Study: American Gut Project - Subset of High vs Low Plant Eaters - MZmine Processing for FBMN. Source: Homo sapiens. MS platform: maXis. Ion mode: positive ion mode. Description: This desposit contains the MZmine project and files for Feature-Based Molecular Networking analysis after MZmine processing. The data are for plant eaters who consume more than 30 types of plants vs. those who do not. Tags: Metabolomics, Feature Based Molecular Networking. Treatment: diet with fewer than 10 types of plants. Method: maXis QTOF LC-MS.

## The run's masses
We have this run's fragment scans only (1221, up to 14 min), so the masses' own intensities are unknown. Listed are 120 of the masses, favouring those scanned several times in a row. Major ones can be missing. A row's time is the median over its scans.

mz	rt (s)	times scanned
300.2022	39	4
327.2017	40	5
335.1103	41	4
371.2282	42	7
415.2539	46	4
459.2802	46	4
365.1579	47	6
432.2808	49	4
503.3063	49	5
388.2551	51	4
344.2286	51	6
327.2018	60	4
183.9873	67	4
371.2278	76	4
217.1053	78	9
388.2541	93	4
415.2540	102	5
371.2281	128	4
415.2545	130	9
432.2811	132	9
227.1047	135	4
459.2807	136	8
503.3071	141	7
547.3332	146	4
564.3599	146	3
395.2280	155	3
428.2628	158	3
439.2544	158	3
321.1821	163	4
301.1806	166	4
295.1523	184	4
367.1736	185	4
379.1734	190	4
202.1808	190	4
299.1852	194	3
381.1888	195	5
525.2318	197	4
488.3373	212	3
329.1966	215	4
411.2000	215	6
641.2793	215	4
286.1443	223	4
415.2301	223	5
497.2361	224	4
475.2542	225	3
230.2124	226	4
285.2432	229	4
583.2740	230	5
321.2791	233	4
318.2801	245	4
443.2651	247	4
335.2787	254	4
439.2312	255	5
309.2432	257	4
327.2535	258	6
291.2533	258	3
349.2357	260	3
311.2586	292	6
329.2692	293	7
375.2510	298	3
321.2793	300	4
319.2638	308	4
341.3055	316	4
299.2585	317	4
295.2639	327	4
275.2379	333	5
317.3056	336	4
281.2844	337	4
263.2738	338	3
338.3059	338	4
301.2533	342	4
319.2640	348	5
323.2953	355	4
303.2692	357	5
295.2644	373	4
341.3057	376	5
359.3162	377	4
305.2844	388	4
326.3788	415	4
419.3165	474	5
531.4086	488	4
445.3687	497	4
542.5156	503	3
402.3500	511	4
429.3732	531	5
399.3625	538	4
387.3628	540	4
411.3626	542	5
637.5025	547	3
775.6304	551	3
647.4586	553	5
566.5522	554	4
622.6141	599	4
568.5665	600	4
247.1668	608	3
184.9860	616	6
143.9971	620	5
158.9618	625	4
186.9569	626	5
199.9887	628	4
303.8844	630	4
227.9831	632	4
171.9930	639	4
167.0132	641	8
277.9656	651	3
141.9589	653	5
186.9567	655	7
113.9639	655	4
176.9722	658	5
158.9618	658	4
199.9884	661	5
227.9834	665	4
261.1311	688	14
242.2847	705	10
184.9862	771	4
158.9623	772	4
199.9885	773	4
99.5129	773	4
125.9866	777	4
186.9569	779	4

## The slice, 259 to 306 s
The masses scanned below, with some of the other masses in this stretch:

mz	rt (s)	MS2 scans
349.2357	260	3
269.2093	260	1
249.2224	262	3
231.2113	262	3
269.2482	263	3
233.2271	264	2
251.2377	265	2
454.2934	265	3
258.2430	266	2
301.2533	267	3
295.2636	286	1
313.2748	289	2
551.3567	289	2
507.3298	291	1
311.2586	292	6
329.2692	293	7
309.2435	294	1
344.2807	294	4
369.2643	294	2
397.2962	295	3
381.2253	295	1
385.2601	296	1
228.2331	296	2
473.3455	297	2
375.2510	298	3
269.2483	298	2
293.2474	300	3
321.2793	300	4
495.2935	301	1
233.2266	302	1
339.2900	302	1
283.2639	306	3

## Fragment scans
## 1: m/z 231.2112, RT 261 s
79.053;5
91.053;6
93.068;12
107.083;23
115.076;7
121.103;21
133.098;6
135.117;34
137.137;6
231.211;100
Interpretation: Best ion formula, uncertain: C17H27+. A better scan would help confirm this.

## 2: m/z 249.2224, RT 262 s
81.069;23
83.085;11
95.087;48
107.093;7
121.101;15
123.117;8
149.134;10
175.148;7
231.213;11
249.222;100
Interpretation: Best ion formula, uncertain: C17H29O+.

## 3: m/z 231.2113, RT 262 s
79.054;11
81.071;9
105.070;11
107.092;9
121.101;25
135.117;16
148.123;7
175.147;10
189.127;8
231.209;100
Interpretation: Fragments with one fitting formula: 135.117 C10H15+, 121.101 C9H13+, 105.070 C8H9+, 79.054 C6H7+. Formula candidates: C17H27+ 0.42.

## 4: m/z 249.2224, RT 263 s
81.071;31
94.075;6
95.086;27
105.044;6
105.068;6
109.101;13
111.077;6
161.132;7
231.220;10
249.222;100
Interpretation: Best ion formula, uncertain: C17H29O+. Another ion of the same compound would help confirm this.
Assigned peaks: 81.071: C6H9+; 95.086: C7H11+; 109.101: C8H13+; 161.132: C12H17+; 249.222: C17H29O+ (precursor)

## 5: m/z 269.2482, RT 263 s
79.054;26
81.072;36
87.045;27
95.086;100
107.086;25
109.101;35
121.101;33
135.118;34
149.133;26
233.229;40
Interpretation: Ion formula C17H33O2+; adduct and structure open. A better scan would help confirm this.
Assigned peaks: 79.054: C6H7+; 87.045: C4H7O2+; 95.086: C7H11+; 107.086: C8H11+; 109.101: C8H13+; 121.101: C9H13+

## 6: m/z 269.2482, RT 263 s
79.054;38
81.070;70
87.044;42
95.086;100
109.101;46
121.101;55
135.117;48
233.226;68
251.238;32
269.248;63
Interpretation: Ion formula C17H33O2+; adduct and structure open.
Assigned peaks: 79.054: C6H7+; 81.070: C6H9+; 87.044: C4H7O2+; 95.086: C7H11+; 109.101: C8H13+; 121.101: C9H13+; 135.117: C10H15+; 233.226: C17H29+; 251.238: C17H31O+; 269.248: C17H33O2+ (precursor)

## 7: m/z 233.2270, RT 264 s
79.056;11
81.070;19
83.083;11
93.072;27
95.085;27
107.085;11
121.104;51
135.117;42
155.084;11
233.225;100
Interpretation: Fragments with one fitting formula: 135.117 C10H15+, 107.085 C8H11+, 81.070 C6H9+.

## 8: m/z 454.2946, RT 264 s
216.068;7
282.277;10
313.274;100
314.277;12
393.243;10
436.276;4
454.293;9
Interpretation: LPE 16:0, C21H44NO7P, [M+H]+; lysophosphatidylethanolamine by its class-specific fragments.
Assigned peaks: 313.274: C19H37O3+; 454.293: C21H45NO7P+ (precursor)

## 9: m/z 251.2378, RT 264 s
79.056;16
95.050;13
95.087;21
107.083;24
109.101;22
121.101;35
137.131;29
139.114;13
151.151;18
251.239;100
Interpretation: Best ion formula, uncertain: C17H31O+.

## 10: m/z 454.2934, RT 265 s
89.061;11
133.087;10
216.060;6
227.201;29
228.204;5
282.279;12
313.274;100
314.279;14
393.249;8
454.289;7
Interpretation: lysophosphatidylethanolamine; LPE 16:0; C21H44NO7P; [M+H]+.
Assigned peaks: 89.061: C4H9O2+; 133.087: C6H13O3+; 227.201: C14H27O2+; 282.279: C18H36NO+; 313.274: C19H37O3+; 454.289: C21H45NO7P+ (precursor)

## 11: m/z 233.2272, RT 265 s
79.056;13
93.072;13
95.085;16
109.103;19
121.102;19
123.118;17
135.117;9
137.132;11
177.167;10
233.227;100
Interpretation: Best ion formula, uncertain: C17H29+. Another ion of the same compound would help confirm this.

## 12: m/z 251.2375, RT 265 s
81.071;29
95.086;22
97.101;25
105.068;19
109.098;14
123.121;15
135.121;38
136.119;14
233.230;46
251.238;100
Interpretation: Ion formula C17H31O+; adduct and structure open.

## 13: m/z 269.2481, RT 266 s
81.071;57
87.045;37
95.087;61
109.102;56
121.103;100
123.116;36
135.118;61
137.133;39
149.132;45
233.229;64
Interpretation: Ion formula C17H33O2+; adduct and structure open. Another ion of the same compound would help confirm this.
Assigned peaks: 87.045: C4H7O2+; 95.087: C7H11+; 109.102: C8H13+; 123.116: C9H15+; 135.118: C10H15+; 137.133: C10H17+

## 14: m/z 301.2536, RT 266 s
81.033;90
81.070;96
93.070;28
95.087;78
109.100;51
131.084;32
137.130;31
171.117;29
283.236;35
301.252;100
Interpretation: Best ion formula, uncertain: C21H33O+. A better scan would help confirm this.

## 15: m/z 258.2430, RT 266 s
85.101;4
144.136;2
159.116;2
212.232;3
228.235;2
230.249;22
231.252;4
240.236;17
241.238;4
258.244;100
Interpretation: Best ion formula, uncertain: C15H32NO2+. A better scan would help confirm this.

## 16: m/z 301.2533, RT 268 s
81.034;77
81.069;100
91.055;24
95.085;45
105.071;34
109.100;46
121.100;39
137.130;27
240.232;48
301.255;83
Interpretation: Fragments with one fitting formula: 81.034 C5H5O+.

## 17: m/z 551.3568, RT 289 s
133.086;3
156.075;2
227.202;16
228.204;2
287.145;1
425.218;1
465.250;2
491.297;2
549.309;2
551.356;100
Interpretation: Fragments with one fitting formula: 133.086 C6H13O3+. Possible markers: 133.086 (polyethylene glycol unit).

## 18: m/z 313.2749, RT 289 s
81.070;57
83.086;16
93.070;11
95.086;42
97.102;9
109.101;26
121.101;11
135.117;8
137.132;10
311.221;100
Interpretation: Ion formula C19H37O3+; adduct and structure open.
Assigned peaks: 81.070: C6H9+; 83.086: C6H11+; 93.070: C7H9+; 95.086: C7H11+; 97.102: C7H13+; 109.101: C8H13+; 121.101: C9H13+; 135.117: C10H15+; 137.132: C10H17+

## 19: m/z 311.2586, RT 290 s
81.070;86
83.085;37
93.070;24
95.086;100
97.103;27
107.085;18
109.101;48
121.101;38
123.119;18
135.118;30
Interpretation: Ion formula C19H35O3+; adduct and structure open.
Assigned peaks: 81.070: C6H9+; 83.085: C6H11+; 93.070: C7H9+; 95.086: C7H11+; 107.085: C8H11+; 109.101: C8H13+; 121.101: C9H13+

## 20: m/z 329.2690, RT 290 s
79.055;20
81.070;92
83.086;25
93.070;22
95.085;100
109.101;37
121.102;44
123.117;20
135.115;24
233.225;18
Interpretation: Tentatively Avocadene 1-acetate, C=CCCCCCCCCCCCC(O)CC(O)COC(C)=O or a related isomer (C19H36O4, [M+H]+). Likely class: Fatty Acyls.
Assigned peaks: 79.055: C6H7+; 81.070: C6H9+; 83.086: C6H11+; 93.070: C7H9+; 95.085: C7H11+; 109.101: C8H13+; 121.102: C9H13+; 123.117: C9H15+

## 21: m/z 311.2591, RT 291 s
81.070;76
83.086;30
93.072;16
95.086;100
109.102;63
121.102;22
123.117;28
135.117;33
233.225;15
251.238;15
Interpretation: Elutes with scan 20, and the two masses fit one molecule, C19H36O4, as [M+H]+ there and [M+H-H2O]+ here. So this ion is probably C19H35O3+.
Assigned peaks: 81.070: C6H9+; 83.086: C6H11+; 95.086: C7H11+; 109.102: C8H13+; 121.102: C9H13+; 123.117: C9H15+; 135.117: C10H15+; 251.238: C17H31O+

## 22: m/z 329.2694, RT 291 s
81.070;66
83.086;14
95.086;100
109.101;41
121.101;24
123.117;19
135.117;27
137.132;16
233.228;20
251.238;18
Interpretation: Tentatively Avocadene 1-acetate, C=CCCCCCCCCCCCC(O)CC(O)COC(C)=O or a related isomer (C19H36O4, [M+H]+). Likely class: Fatty Acyls.
Assigned peaks: 81.070: C6H9+; 83.086: C6H11+; 95.086: C7H11+; 109.101: C8H13+; 121.101: C9H13+; 123.117: C9H15+; 135.117: C10H15+; 137.132: C10H17+; 251.238: C17H31O+

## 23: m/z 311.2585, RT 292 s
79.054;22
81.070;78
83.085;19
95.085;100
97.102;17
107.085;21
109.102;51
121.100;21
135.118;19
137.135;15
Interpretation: Elutes with scan 20, and together they fit one molecule, C19H36O4, as [M+H]+ there and [M+H-H2O]+ here. The ion is then C19H35O3+.
Assigned peaks: 79.054: C6H7+; 81.070: C6H9+; 83.085: C6H11+; 95.085: C7H11+; 97.102: C7H13+; 107.085: C8H11+; 109.102: C8H13+; 121.100: C9H13+; 135.118: C10H15+

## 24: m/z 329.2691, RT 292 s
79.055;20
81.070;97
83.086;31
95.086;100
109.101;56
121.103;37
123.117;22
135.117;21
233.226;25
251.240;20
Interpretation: Tentatively Avocadene 1-acetate, C=CCCCCCCCCCCCC(O)CC(O)COC(C)=O or a related isomer (C19H36O4, [M+H]+). Likely class: Fatty Acyls.
Assigned peaks: 79.055: C6H7+; 81.070: C6H9+; 83.086: C6H11+; 95.086: C7H11+; 109.101: C8H13+; 123.117: C9H15+; 135.117: C10H15+; 233.226: C17H29+

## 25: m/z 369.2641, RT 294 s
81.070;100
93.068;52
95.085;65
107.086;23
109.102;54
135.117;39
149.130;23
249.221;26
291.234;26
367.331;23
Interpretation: C21H37O5+; most likely C21H36O5 as [M+H]+. No structure assigned.
Chance of each structure for C21H36O5 [M+H]+: 1,4r-diacetoxy-2r-hydroxy-n-heptadec-16-yne, C#CCCCCCCCCCCCC(CC(O)COC(C)=O)OC(C)=O, p=0.13; other, p=0.87
Assigned peaks: 81.070: C6H9+; 95.085: C7H11+; 107.086: C8H11+; 109.102: C8H13+; 135.117: C10H15+; 249.221: C17H29O+

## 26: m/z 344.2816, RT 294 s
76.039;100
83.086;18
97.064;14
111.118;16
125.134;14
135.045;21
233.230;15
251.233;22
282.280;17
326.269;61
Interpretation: Fragments with one fitting formula: 83.086 C6H11+, 76.039 C2H6NO2+.

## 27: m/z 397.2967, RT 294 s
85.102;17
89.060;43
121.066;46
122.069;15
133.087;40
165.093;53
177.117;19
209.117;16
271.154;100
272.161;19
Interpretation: Ion formula C23H41O5+; adduct and structure open. A better scan would help confirm this.
Assigned peaks: 85.102: C6H13+; 121.066: C8H9O+; 209.117: C12H17O3+; 271.154: C14H23O5+

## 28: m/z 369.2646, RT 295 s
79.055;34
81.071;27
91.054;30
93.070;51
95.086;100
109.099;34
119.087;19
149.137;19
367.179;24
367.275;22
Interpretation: Ion formula C21H37O5+; adduct and structure open.
Assigned peaks: 79.055: C6H7+; 91.054: C7H7+; 93.070: C7H9+; 95.086: C7H11+

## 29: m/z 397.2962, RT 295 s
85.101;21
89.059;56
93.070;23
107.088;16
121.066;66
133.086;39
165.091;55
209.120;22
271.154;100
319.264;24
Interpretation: C23H41O5+; most likely C23H40O5 as [M+H]+. No structure assigned.
Chance of each structure for C23H40O5 [M+H]+: CCCCCCC(C)(C)c1ccc(OCCOCCOCCOCCO)cc1, p=0.25; nonoxynol 4, CCCCCCCCCc1ccc(OCCOCCOCCOCCO)cc1, p=0.19; other, p=0.56
Assigned peaks: 85.101: C6H13+; 93.070: C7H9+; 165.091: C10H13O2+; 271.154: C14H23O5+; 319.264: C21H35O2+

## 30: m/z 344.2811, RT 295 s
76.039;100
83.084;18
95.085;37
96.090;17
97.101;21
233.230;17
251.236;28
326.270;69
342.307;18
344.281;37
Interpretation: Neutral losses: H2O to 326.270. Fragments with one fitting formula: 97.101 C7H13+, 95.085 C7H11+.

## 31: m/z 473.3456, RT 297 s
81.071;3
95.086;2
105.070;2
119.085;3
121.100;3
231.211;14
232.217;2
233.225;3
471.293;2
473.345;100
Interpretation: Tentatively Hexaethylene glycol monododecyl ether, CCCCCCCCCCCCOCCOCCOCCOCCOCCOCCO or a related isomer (C24H50O7, [M+Na]+). Likely class: Organooxygen compounds. Another ion of the same compound would help confirm this.
Assigned peaks: 81.071: C6H9+; 95.086: C7H11+; 105.070: C8H9+; 119.085: C9H11+; 231.211: C17H27+; 473.345: C24H50NaO7+ (precursor)

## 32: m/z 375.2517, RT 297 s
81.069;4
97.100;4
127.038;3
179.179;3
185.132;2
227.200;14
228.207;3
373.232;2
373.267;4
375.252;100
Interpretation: Unknown.

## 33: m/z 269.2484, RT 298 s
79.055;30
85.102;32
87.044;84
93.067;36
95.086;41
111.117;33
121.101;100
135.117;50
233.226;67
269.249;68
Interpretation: Ion formula C17H33O2+; adduct and structure open.
Assigned peaks: 79.055: C6H7+; 85.102: C6H13+; 87.044: C4H7O2+; 95.086: C7H11+; 111.117: C8H15+; 121.101: C9H13+; 135.117: C10H15+; 233.226: C17H29+; 269.249: C17H33O2+ (precursor)

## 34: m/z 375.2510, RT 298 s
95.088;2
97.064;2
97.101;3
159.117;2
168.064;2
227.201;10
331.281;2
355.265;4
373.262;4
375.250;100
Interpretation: Fragments with one fitting formula: 159.117 C12H15+, 97.101 C7H13+.

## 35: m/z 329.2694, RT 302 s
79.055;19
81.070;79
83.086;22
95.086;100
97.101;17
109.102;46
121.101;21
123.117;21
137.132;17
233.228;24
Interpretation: Tentatively Avocadene 1-acetate, C=CCCCCCCCCCCCC(O)CC(O)COC(C)=O or a related isomer (C19H36O4, [M+H]+). Likely class: Fatty Acyls.
Assigned peaks: 79.055: C6H7+; 81.070: C6H9+; 83.086: C6H11+; 95.086: C7H11+; 97.101: C7H13+; 109.102: C8H13+; 121.101: C9H13+; 123.117: C9H15+; 137.132: C10H17+; 233.228: C17H29+

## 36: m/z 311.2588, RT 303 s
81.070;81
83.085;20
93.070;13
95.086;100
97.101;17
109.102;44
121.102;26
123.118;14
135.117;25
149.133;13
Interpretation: This mass peaks at the same time as that of scan 20, and the two masses fit one molecule, C19H36O4, as [M+H]+ there and [M+H-H2O]+ here. The ion is then C19H35O3+.
Assigned peaks: 81.070: C6H9+; 83.085: C6H11+; 93.070: C7H9+; 95.086: C7H11+; 97.101: C7H13+; 109.102: C8H13+; 121.102: C9H13+; 123.118: C9H15+; 135.117: C10H15+; 149.133: C11H17+

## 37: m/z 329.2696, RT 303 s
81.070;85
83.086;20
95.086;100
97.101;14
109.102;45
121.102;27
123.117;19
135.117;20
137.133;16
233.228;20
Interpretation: Tentatively Avocadene 1-acetate, C=CCCCCCCCCCCCC(O)CC(O)COC(C)=O or a related isomer (C19H36O4, [M+H]+). Likely class: Fatty Acyls.
Assigned peaks: 81.070: C6H9+; 83.086: C6H11+; 95.086: C7H11+; 97.101: C7H13+; 109.102: C8H13+; 121.102: C9H13+; 123.117: C9H15+; 135.117: C10H15+; 137.133: C10H17+; 233.228: C17H29+

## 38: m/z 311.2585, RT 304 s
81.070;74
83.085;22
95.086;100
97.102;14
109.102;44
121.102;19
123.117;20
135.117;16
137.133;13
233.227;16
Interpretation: This mass peaks at the same time as that of scan 20, and together they fit one molecule, C19H36O4, as [M+H]+ there and [M+H-H2O]+ here. That would make the ion C19H35O3+.
Assigned peaks: 81.070: C6H9+; 83.085: C6H11+; 95.086: C7H11+; 97.102: C7H13+; 109.102: C8H13+; 121.102: C9H13+; 123.117: C9H15+; 135.117: C10H15+; 137.133: C10H17+; 233.227: C17H29+

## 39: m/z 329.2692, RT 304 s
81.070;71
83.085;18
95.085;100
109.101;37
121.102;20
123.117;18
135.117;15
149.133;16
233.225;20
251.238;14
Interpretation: Tentatively Avocadene 1-acetate, C=CCCCCCCCCCCCC(O)CC(O)COC(C)=O or a related isomer (C19H36O4, [M+H]+). Likely class: Fatty Acyls.
Assigned peaks: 81.070: C6H9+; 83.085: C6H11+; 95.085: C7H11+; 109.101: C8H13+; 121.102: C9H13+; 123.117: C9H15+; 135.117: C10H15+; 149.133: C11H17+; 251.238: C17H31O+

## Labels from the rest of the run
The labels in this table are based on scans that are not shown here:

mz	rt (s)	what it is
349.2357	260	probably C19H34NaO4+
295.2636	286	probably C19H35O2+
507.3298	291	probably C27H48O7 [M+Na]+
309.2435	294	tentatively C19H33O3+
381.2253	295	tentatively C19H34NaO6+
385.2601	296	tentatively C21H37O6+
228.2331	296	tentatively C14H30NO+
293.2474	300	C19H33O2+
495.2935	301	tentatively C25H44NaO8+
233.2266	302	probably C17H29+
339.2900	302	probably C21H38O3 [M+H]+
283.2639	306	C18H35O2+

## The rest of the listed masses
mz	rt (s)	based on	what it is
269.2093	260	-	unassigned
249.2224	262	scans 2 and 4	tentatively C17H29O+
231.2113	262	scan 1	tentatively C17H27+
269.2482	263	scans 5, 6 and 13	probably C17H33O2+
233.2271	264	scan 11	tentatively C17H29+
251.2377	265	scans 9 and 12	tentatively C17H31O+
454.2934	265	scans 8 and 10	LPE 16:0, C21H44NO7P [M+H]+
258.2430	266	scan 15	tentatively C15H32NO2+
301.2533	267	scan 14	tentatively C21H33O+
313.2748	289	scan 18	C19H37O3+
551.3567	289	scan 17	unassigned
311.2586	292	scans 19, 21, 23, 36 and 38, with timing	probably [M+H-H2O]+ of the molecule that gives 329.2692 (tentatively Avocadene 1-acetate or an isomer)
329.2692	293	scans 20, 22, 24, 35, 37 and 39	tentatively Avocadene 1-acetate or an isomer, C19H36O4 [M+H]+
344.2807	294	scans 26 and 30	unassigned
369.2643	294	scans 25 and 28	probably C21H36O5 [M+H]+
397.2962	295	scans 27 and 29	probably C23H40O5 [M+H]+
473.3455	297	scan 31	tentatively Hexaethylene glycol monododecyl ether or an isomer, C24H50O7 [M+Na]+, usually a lab contaminant
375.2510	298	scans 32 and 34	unassigned
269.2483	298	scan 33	C17H33O2+
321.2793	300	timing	probably [M+H-H2O]+ of the molecule that gives 339.2900 (C21H38O3)

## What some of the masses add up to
- At 293 s, 2 masses probably come from one molecule, tentatively Avocadene 1-acetate or an isomer (C19H36O4): 329.2692 [M+H]+ and 311.2586 [M+H-H2O]+.
- At 302 s, 2 masses probably come from one molecule, C21H38O3: 339.2900 [M+H]+ and 321.2793 [M+H-H2O]+.